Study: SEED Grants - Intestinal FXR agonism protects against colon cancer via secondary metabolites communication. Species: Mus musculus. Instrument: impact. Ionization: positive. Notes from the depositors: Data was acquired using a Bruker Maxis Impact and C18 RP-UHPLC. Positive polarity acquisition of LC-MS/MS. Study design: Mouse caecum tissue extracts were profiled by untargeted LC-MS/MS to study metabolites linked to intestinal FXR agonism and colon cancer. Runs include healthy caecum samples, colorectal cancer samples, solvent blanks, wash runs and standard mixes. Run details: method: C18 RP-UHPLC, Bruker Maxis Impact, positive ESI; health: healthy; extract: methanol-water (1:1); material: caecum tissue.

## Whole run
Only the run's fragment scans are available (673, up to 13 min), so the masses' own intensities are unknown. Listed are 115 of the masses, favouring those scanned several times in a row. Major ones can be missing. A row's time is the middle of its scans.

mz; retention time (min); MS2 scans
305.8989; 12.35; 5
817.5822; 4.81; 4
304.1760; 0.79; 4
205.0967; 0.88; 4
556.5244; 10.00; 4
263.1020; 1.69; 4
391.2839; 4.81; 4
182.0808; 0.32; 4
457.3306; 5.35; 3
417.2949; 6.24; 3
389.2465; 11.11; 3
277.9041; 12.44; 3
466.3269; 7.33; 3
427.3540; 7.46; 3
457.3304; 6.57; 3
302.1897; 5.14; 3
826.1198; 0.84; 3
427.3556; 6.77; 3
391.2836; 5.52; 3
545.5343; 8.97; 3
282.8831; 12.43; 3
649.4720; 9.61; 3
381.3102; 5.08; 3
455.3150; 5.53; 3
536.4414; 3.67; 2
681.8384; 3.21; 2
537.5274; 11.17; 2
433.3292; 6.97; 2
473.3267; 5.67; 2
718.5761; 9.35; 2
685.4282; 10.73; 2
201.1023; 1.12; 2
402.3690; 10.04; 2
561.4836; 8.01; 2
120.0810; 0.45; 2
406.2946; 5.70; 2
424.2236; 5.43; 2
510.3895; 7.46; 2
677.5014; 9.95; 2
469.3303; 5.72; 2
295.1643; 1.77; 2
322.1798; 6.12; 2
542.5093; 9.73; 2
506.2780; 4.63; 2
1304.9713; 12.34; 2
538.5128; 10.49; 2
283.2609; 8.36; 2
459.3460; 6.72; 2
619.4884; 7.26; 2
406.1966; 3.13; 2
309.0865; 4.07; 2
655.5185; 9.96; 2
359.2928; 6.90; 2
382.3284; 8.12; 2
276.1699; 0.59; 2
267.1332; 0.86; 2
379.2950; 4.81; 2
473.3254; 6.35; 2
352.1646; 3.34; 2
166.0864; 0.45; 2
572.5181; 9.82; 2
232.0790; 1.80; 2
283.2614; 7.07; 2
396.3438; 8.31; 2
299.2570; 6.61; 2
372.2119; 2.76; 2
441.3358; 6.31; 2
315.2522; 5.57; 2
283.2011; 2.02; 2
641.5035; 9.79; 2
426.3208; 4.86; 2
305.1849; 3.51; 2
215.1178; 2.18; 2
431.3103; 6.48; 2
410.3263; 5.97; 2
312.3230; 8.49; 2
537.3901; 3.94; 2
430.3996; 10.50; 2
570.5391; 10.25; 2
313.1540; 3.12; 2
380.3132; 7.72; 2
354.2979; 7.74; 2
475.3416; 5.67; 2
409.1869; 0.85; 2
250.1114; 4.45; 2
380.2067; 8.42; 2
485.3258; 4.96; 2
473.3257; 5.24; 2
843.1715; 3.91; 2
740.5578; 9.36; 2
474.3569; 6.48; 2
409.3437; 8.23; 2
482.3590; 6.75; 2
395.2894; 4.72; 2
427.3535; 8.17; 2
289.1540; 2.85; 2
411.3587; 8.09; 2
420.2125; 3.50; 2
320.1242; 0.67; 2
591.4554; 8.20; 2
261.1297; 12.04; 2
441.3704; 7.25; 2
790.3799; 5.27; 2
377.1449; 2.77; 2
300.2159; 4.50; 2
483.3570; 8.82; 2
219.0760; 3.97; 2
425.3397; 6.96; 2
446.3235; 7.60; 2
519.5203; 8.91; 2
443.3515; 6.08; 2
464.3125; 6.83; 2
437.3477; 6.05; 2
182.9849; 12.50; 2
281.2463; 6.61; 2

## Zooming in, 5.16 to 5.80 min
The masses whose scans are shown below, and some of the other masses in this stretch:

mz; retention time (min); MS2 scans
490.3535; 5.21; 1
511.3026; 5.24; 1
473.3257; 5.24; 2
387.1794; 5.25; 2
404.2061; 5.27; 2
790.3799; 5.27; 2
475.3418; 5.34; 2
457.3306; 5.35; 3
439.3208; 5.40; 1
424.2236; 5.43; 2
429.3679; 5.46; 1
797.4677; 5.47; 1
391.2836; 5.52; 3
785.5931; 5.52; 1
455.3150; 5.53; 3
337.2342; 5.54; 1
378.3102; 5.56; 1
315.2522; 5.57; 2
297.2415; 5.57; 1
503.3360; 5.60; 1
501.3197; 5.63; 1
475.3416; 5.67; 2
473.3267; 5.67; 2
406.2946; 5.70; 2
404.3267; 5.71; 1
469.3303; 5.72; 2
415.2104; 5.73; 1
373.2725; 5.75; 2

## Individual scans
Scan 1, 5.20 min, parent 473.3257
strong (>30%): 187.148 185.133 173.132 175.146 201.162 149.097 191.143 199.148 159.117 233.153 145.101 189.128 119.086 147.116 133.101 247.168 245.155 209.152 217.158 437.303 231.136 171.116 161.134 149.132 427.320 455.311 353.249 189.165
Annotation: Ion C29H45O5+, likely [M+H]+ of C29H44O5; structure open. Confidence 0.84.
Peaks:
  119.086 C9H11+
  133.101 C10H13+
  145.101 C11H13+
  147.116 C11H15+
  149.097 C10H13O+
  149.132 C11H17+
  159.117 C12H15+
  171.116 C13H15+
  173.132 C13H17+
  185.133 C14H17+
  187.148 C14H19+
  189.128 C13H17O+
  191.143 C13H19O+
  199.148 C15H19+
  201.162 C15H21+
  209.152 C13H21O2+
  217.158 C15H21O+
  231.136 C15H19O2+
  233.153 C15H21O2+
  245.155 C16H21O2+
  247.168 C16H23O2+
  353.249 C24H33O2+
  427.320 C28H43O3+
  437.303 C29H41O3+
  455.311 C29H43O4+

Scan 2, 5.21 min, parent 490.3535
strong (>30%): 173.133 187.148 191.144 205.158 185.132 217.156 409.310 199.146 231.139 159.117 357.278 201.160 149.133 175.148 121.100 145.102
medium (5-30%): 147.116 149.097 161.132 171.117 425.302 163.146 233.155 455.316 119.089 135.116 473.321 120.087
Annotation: Comes out with scan 1, and together they fit one molecule, C29H44O5, as [M+H]+ there and [M+NH4]+ here. That would make the ion C29H48NO5+.
Peaks:
  121.100 C9H13+
  135.116 C10H15+
  145.102 C11H13+
  147.116 C11H15+
  149.097 C10H13O+
  149.133 C11H17+
  159.117 C12H15+
  161.132 C12H17+
  163.146 C12H19+
  171.117 C13H15+
  173.133 C13H17+
  175.148 C13H19+
  185.132 C14H17+
  187.148 C14H19+
  191.144 C13H19O+
  199.146 C15H19+
  205.158 C14H21O+
  231.139 C15H19O2+
  233.155 C15H21O2+
  357.278 C24H37O2+
  409.310 C28H41O2+
  425.302 C28H41O3+
  455.316 C29H43O4+

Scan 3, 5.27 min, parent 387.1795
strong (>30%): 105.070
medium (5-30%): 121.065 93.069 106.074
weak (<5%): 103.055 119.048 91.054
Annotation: Tentatively Cc1ccc(C2OC3COC(c4ccc(C)cc4)OC3C(C(O)CO)O2)cc1 (C22H26O6, [M+H]+). Confidence 0.51.
Possible structures for C22H26O6 [M+H]+ (probability):
  Cc1ccc(C2OC3COC(c4ccc(C)cc4)OC3C(C(O)CO)O2)cc1, p=0.51
  Cc1ccc(C2OCC(C3OC(c4ccc(C)cc4)OC3C(O)CO)O2)cc1, p=0.05
  Cc1ccc(C2OCC(C(O)C(O)C3COC(c4ccc(C)cc4)O3)O2)cc1, p=0.04
  other, p=0.40
Peaks:
  93.069 C7H9+
  103.055 C8H7+
  105.070 C8H9+
  119.048 C8H7O+
  121.065 C8H9O+

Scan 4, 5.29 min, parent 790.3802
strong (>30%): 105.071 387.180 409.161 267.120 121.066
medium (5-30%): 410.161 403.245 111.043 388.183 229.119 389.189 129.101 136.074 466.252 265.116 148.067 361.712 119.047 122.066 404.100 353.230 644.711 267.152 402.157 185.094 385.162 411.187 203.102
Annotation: Appears at about the same time as scan 3, and the two masses fit one molecule, C22H26O6, as [M+H]+ there and [2M+NH4]+ here. So this ion is probably C44H56NO12+.
Peaks:
  105.071 C8H9+
  111.043 C6H7O2+
  136.074 C8H10NO+
  353.230 C20H33O5+
  385.162 C22H25O6+
  387.180 C22H27O6+
  389.189 C29H25O+
  403.245 C24H35O5+
  404.100 C19H18NO9+
  411.187 C17H31O11+

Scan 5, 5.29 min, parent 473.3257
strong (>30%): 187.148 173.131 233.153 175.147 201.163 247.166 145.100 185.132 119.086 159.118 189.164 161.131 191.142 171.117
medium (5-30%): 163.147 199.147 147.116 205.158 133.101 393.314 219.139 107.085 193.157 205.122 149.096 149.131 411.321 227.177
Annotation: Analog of ilexgeninA (CC1CCC2(C(=O)O)CCC3(C)C(=CCC4C5(C)CCC(O)C(C)(C(=O)O)C5CCC43C)C2C1(C)O); mass difference -30.0106, -CH2O. (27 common, 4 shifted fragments) Likely C29H44O5, observed as [M+H]+. Treat the relationship as a lead only.
Peaks:
  107.085 C8H11+
  119.086 C9H11+
  133.101 C10H13+
  145.100 C11H13+
  147.116 C11H15+
  149.131 C11H17+
  159.118 C12H15+
  163.147 C12H19+
  171.117 C13H15+
  173.131 C13H17+
  175.147 C13H19+
  185.132 C14H17+
  187.148 C14H19+
  189.164 C14H21+
  191.142 C13H19O+
  193.157 C13H21O+
  199.147 C15H19+
  201.163 C15H21+
  219.139 C14H19O2+
  393.314 C28H41O+

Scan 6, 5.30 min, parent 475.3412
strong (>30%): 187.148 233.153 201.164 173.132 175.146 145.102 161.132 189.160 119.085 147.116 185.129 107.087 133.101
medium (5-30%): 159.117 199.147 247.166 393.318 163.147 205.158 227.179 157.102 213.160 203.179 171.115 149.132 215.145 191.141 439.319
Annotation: Ion C29H47O5+, likely [M+H]+ of C29H46O5; structure open. Confidence 0.92.
Peaks:
  119.085 C9H11+
  133.101 C10H13+
  145.102 C11H13+
  147.116 C11H15+
  149.132 C11H17+
  157.102 C12H13+
  159.117 C12H15+
  161.132 C12H17+
  163.147 C12H19+
  171.115 C13H15+
  173.132 C13H17+
  175.146 C13H19+
  187.148 C14H19+
  199.147 C15H19+
  201.164 C15H21+
  203.179 C15H23+
  205.158 C14H21O+
  215.145 C15H19O+
  227.179 C17H23+
  233.153 C15H21O2+
  393.318 C28H41O+
  439.319 C29H43O3+

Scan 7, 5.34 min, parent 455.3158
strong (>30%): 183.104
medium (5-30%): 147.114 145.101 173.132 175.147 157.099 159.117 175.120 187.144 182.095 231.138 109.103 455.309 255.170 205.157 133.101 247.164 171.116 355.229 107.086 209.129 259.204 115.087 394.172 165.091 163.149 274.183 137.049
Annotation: Best ion formula, uncertain: C29H43O4+. Another ion of the same compound would help confirm this. Much of the strong signal is not assigned to this ion.

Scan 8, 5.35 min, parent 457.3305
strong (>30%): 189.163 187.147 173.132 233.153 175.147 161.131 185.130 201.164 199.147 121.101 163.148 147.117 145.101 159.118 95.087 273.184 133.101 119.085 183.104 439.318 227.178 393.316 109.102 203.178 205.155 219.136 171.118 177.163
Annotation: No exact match. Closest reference: Platanic acid, CC(=O)C1CCC2(C(=O)O)CCC3(C)C(CCC4C5(C)CCC(O)C(C)(C)C5CCC43C)C12 ([M+H]+ 459.3469), shifted by -2.0157 (-H2). 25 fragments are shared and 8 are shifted. Likely C29H44O4, observed as [M+H]+. Treat the relationship as a lead only.
Peaks:
  109.102 C8H13+
  119.085 C9H11+
  121.101 C9H13+
  133.101 C10H13+
  145.101 C11H13+
  147.117 C11H15+
  159.118 C12H15+
  161.131 C12H17+
  163.148 C12H19+
  171.118 C13H15+
  173.132 C13H17+
  175.147 C13H19+
  177.163 C13H21+
  187.147 C14H19+
  189.163 C14H21+
  199.147 C15H19+
  201.164 C15H21+
  203.178 C15H23+
  219.136 C14H19O2+
  233.153 C15H21O2+
  393.316 C28H41O+
  439.318 C29H43O3+

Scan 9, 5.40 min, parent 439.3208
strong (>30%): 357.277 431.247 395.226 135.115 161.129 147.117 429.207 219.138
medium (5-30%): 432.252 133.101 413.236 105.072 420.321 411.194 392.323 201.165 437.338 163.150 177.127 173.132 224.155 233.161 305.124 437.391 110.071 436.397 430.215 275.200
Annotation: Best ion formula, uncertain: C29H43O3+. Much of the strong signal is not assigned to this ion.

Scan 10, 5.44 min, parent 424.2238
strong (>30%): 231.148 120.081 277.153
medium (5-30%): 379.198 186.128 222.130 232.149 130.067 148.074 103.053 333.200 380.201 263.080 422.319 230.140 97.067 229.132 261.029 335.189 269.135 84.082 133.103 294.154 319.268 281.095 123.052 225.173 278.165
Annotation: Ion C24H30N3O4+, likely [M+H]+ of C24H29N3O4; structure open. This scan alone may not settle the call. Confidence 0.73.
Peaks:
  103.053 C8H7+
  120.081 C8H10N+
  148.074 C9H10NO+
  186.128 C13H16N+
  229.132 C14H17N2O+
  230.140 C11H20NO4+
  231.148 C14H19N2O+
  263.080 C16H11N2O2+
  277.153 C15H21N2O3+
  278.165 C18H20N3+
  281.095 C21H13O+
  379.198 C23H27N2O3+

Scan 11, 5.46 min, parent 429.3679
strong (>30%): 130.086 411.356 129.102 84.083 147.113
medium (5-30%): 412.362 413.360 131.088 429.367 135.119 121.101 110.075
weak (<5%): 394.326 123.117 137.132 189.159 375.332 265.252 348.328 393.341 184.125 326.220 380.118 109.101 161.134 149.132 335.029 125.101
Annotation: Ion C24H49N2O4+, likely [M+H]+ of C24H48N2O4; structure open. Confidence 0.97.
Possible structures for C24H48N2O4 [M+H]+ (probability):
  6-amino-2-(12-hydroxyoctadecanoylamino)hexanoic acid, CCCCCCC(O)CCCCCCCCCCC(=O)NC(CCCCN)C(=O)O, p=0.18
  CCCCCCCCCCCCCCCC(O)CC(=O)NC(CCCCN)C(=O)O (in silico), p=0.16
  other, p=0.66
Peaks:
  121.101 C9H13+
  123.117 C9H15+
  129.102 C6H13N2O+
  130.086 C6H12NO2+
  137.132 C10H17+
  147.113 C6H15N2O2+
  189.159 C9H21N2O2+
  411.356 C24H47N2O3+
  429.367 C24H49N2O4+ (precursor)

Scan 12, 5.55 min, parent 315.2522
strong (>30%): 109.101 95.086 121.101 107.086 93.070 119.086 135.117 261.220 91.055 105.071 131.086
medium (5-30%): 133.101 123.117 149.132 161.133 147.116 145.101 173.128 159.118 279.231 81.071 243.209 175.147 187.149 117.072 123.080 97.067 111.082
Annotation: Ion C18H35O4+, likely [M+H]+ of C18H34O4; structure open. Confidence 0.89.
Possible structures for C18H34O4 [M+H]+ (probability):
  18-hydroxy-(9,10)-epoxy-octadecanoate, O=C(O)CCCCCCCC1OC1CCCCCCCCO, p=0.11
  other, p=0.89
Peaks:
  91.055 C7H7+
  93.070 C7H9+
  95.086 C7H11+
  105.071 C8H9+
  107.086 C8H11+
  109.101 C8H13+
  119.086 C9H11+
  121.101 C9H13+
  123.080 C8H11O+
  123.117 C9H15+
  131.086 C10H11+
  133.101 C10H13+
  135.117 C10H15+
  145.101 C11H13+
  147.116 C11H15+
  149.132 C11H17+
  159.118 C12H15+
  161.133 C12H17+
  243.209 C18H27+
  261.220 C18H29O+
  279.231 C18H31O2+

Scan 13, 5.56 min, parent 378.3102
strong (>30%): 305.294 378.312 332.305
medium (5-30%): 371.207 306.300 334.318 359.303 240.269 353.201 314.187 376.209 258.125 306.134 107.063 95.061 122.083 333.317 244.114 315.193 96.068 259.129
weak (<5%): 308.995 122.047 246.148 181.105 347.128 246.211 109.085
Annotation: Ion C22H40N3O2+, likely [M+H]+ of C22H39N3O2; structure open. This scan alone may not settle the call. Confidence 0.90.
Possible structures for C22H39N3O2 [M+H]+ (probability):
  CCCCCCCCCCCCCCCC1NC(C(=O)O)Cc2[nH]cnc21 (in silico), p=0.17
  other, p=0.83
Peaks:
  95.061 C5H7N2+
  240.269 C16H34N+
  305.294 C20H37N2+
  332.305 C21H38N3+
  334.318 C21H40N3+
  378.312 C22H40N3O2+ (precursor)

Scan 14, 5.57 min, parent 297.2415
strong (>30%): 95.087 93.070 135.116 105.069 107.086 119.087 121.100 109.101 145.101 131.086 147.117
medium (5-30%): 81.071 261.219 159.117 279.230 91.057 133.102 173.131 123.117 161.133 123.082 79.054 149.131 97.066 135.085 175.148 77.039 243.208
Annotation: Elutes with scan 12, and together they fit one molecule, C18H34O4, as [M+H]+ there and [M+H-H2O]+ here. So this ion is probably C18H33O3+.
Peaks:
  77.039 C6H5+
  79.054 C6H7+
  93.070 C7H9+
  105.069 C8H9+
  107.086 C8H11+
  109.101 C8H13+
  121.100 C9H13+
  123.117 C9H15+
  131.086 C10H11+
  133.102 C10H13+
  135.116 C10H15+
  145.101 C11H13+
  147.117 C11H15+
  149.131 C11H17+
  159.117 C12H15+
  161.133 C12H17+
  243.208 C18H27+
  261.219 C18H29O+
  279.230 C18H31O2+

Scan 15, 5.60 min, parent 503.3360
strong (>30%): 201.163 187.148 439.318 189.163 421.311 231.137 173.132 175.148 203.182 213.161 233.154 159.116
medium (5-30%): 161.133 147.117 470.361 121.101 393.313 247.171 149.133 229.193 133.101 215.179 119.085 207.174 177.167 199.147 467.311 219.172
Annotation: [M+H]+ of C30H46O6; probably ilexgeninA, CC1CCC2(C(=O)O)CCC3(C)C(=CCC4C5(C)CCC(O)C(C)(C(=O)O)C5CCC43C)C2C1(C)O or a near isomer. Confidence 0.71.
Possible structures for C30H46O6 [M+H]+ (probability):
  ilexgeninA, CC1CCC2(C(=O)O)CCC3(C)C(=CCC4C5(C)CCC(O)C(C)(C(=O)O)C5CCC43C)C2C1(C)O, p=0.13
  1-Hydroxy-2-oxopomolic acid, CC1CCC2(C(=O)O)CCC3(C)C(=CCC4C5(C)C(O)C(=O)C(O)C(C)(C)C5CCC43C)C2C1(C)O, p=0.04
  other, p=0.83
Peaks:
  119.085 C9H11+
  121.101 C9H13+
  133.101 C10H13+
  147.117 C11H15+
  149.133 C11H17+
  159.116 C12H15+
  161.133 C12H17+
  173.132 C13H17+
  175.148 C13H19+
  187.148 C14H19+
  189.163 C14H21+
  199.147 C15H19+
  201.163 C15H21+
  207.174 C14H23O+
  215.179 C16H23+
  219.172 C15H23O+
  229.193 C17H25+
  231.137 C15H19O2+
  233.154 C15H21O2+
  393.313 C28H41O+
  421.311 C29H41O2+
  439.318 C29H43O3+
  467.311 C30H43O4+

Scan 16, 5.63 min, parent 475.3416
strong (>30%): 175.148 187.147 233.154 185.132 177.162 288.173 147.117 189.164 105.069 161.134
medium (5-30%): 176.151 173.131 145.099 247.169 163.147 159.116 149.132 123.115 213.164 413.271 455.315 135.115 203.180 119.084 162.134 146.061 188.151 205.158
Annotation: Best ion formula, uncertain: C29H47O5+. Confidence 0.54.
Peaks:
  105.069 C8H9+
  123.115 C9H15+
  147.117 C11H15+
  149.132 C11H17+
  159.116 C12H15+
  163.147 C12H19+
  173.131 C13H17+
  175.148 C13H19+
  185.132 C14H17+
  187.147 C14H19+
  189.164 C14H21+
  203.180 C15H23+
  205.158 C14H21O+
  213.164 C16H21+
  233.154 C15H21O2+
  247.169 C16H23O2+
  413.271 C26H37O4+

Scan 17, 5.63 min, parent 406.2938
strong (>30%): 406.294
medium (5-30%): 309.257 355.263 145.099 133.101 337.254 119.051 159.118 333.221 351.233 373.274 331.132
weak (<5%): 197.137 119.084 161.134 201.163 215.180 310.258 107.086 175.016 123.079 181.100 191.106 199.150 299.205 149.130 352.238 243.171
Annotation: Best ion formula, uncertain: C24H40NO4+.

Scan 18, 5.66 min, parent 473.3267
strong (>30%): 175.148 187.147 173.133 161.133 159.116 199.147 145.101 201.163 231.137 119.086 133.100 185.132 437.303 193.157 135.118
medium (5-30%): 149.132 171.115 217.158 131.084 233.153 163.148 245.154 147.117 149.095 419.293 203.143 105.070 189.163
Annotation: Ion C29H45O5+, likely [M+H]+ of C29H44O5; structure open. Confidence 0.83.
Peaks:
  105.070 C8H9+
  119.086 C9H11+
  131.084 C10H11+
  133.100 C10H13+
  135.118 C10H15+
  145.101 C11H13+
  147.117 C11H15+
  149.095 C10H13O+
  149.132 C11H17+
  159.116 C12H15+
  161.133 C12H17+
  163.148 C12H19+
  171.115 C13H15+
  173.133 C13H17+
  175.148 C13H19+
  185.132 C14H17+
  187.147 C14H19+
  189.163 C14H21+
  193.157 C13H21O+
  199.147 C15H19+
  201.163 C15H21+
  203.143 C14H19O+
  217.158 C15H21O+
  231.137 C15H19O2+
  233.153 C15H21O2+
  245.154 C16H21O2+
  419.293 C29H39O2+
  437.303 C29H41O3+

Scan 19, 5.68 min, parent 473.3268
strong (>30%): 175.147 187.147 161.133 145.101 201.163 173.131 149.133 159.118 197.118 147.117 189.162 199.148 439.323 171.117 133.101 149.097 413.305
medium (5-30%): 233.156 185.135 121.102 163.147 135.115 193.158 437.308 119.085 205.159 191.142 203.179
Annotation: Ion C29H45O5+, likely [M+H]+ of C29H44O5; structure open. Confidence 0.83.
Peaks:
  119.085 C9H11+
  121.102 C9H13+
  133.101 C10H13+
  135.115 C10H15+
  145.101 C11H13+
  147.117 C11H15+
  149.097 C10H13O+
  149.133 C11H17+
  159.118 C12H15+
  161.133 C12H17+
  163.147 C12H19+
  171.117 C13H15+
  173.131 C13H17+
  175.147 C13H19+
  187.147 C14H19+
  189.162 C14H21+
  191.142 C13H19O+
  193.158 C13H21O+
  197.118 C11H17O3+
  199.148 C15H19+
  201.163 C15H21+
  203.179 C15H23+
  205.159 C14H21O+
  413.305 C27H41O3+

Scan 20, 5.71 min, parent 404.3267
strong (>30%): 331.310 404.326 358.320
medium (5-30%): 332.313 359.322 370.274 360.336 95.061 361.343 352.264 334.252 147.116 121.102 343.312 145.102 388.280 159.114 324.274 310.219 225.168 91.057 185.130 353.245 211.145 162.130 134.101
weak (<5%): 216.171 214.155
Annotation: Ion C24H42N3O2+, likely [M+H]+ of C24H41N3O2; structure open. This scan alone may not settle the call. Confidence 0.90.
Possible structures for C24H41N3O2 [M+H]+ (probability):
  CCCCCCCCC=CCCCCCCCC1NC(C(=O)O)Cc2[nH]cnc21 (in silico), p=0.18
  other, p=0.82
Peaks:
  95.061 C5H7N2+
  121.102 C9H13+
  145.102 C11H13+
  147.116 C11H15+
  185.130 C9H17N2O2+
  211.145 C11H19N2O2+
  214.155 C10H20N3O2+
  216.171 C10H22N3O2+
  331.310 C22H39N2+
  343.312 C23H39N2+
  358.320 C23H40N3+
  360.336 C23H42N3+
  404.326 C24H42N3O2+ (precursor)

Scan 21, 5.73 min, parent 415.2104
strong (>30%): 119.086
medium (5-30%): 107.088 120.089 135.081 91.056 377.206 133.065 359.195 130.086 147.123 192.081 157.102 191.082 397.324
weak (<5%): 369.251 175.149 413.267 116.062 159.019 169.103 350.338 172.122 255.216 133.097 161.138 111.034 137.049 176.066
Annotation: Ion C24H31O6+, likely [M+H]+ of C24H30O6; structure open. Confidence 0.78.
Possible structures (probability):
  Gelomulide O, CC(=O)OC1CC(OC(C)=O)C2(C)C(CCC34OC3C3=C(C)C(=O)OC3CC42)C1(C)C as [M+H-H2O]+, p=0.05
  Dimethyldibenzylidene sorbitol, Cc1ccc(C2OC3COC(c4ccc(C)c(C)c4)OC3C(C(O)CO)O2)cc1C as [M+H]+, p=0.05
  CCc1ccc(C2OC3COC(c4ccc(CC)cc4)OC3C(C(O)CO)O2)cc1 as [M+H]+, p=0.04
  other, p=0.86
Peaks:
  119.086 C9H11+
  133.065 C9H9O+
  135.081 C9H11O+
  157.102 C12H13+
  175.149 C13H19+

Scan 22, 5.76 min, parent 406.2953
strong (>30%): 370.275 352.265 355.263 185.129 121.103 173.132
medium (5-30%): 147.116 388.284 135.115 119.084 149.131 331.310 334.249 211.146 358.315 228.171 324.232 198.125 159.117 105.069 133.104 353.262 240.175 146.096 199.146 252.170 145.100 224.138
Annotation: Best ion formula, uncertain: C24H40NO4+. Confidence 0.89.
Possible structures for C24H39NO4 [M+H]+ (probability):
  CC(CCC(=O)O)C1CCC2C3CCC4CC(O)CCC4(C)C3CC(=O)NC12C, p=0.10
  CC(CCC(=O)O)C1CCC2C3C(=NO)CC4CC(O)CCC4(C)C3CCC12C, p=0.07
  CC(CCC(=O)O)C1CCC2C3NC(=O)CC4CC(O)CCC4(C)C3CCC12C, p=0.04
  other, p=0.79
Peaks:
  105.069 C8H9+
  119.084 C9H11+
  145.100 C11H13+
  146.096 C10H12N+
  147.116 C11H15+
  149.131 C11H17+
  159.117 C12H15+
  173.132 C13H17+
  199.146 C15H19+
  324.232 C22H30NO+
  352.265 C24H34NO+
  370.275 C24H36NO2+
  388.284 C24H38NO3+

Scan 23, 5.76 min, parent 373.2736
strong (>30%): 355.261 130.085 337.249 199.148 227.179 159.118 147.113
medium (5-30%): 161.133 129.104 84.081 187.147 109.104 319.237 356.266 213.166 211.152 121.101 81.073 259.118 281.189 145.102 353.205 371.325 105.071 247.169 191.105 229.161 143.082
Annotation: Mass differences fit H2O to 355.261. Low-mass fragments fit 161.133 C12H17+, 145.102 C11H13+, 121.101 C9H13+, 84.081 C5H10N+. Commonly read as 84.081 (lysine or pipecolate immonium), though other structures fit. No confident formula. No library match.

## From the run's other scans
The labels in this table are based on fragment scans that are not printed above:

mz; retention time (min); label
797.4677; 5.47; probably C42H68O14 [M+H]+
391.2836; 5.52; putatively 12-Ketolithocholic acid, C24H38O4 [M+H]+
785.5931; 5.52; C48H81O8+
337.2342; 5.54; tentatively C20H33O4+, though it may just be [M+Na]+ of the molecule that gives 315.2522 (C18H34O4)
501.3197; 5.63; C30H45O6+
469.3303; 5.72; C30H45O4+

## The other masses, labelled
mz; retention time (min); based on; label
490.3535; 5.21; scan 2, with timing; probably [M+NH4]+ of the molecule that gives 473.3257 (C29H44O5)
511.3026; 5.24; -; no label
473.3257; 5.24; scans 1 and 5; probably C29H44O5 [M+H]+
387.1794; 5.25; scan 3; tentatively Cc1ccc(C2OC3COC(c4ccc(C)cc4)OC3C(C(O)CO)O2)cc1, C22H26O6 [M+H]+
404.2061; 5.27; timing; probably [M+NH4]+ of the molecule that gives 387.1794 (C22H26O6)
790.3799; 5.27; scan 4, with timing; probably [2M+NH4]+ of the molecule that gives 387.1794 (C22H26O6)
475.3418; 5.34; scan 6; probably C29H46O5 [M+H]+
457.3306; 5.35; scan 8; probably C29H44O4 [M+H]+
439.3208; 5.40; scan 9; tentatively C29H43O3+ (the spectrum may be mixed)
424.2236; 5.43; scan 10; probably C24H29N3O4 [M+H]+
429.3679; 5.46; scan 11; probably C24H48N2O4 [M+H]+
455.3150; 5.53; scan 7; tentatively C29H43O4+ (the spectrum may be mixed)
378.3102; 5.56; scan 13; probably C22H39N3O2 [M+H]+
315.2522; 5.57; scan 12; probably C18H34O4 [M+H]+
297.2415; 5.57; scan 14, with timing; probably [M+H-H2O]+ of the molecule that gives 315.2522 (C18H34O4)
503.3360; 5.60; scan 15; likely ilexgeninA or an isomer, C30H46O6 [M+H]+
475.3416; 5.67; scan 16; tentatively C29H47O5+
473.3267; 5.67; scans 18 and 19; probably C29H44O5 [M+H]+
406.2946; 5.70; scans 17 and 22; tentatively C24H40NO4+
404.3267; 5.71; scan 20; probably C24H41N3O2 [M+H]+
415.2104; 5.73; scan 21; probably C24H30O6 [M+H]+
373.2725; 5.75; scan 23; no label

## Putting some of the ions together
- At 5.24 min, 2 masses probably come from one molecule, C29H44O5: 473.3257 [M+H]+ and 490.3535 [M+NH4]+.
- At 5.25 min, 3 masses probably come from one molecule, tentatively Cc1ccc(C2OC3COC(c4ccc(C)cc4)OC3C(C(O)CO)O2)cc1 (C22H26O6): 387.1794 [M+H]+, 404.2061 [M+NH4]+ and 790.3799 [2M+NH4]+.
- At 5.57 min, 2 masses probably come from one molecule, C18H34O4: 315.2522 [M+H]+ and 297.2415 [M+H-H2O]+.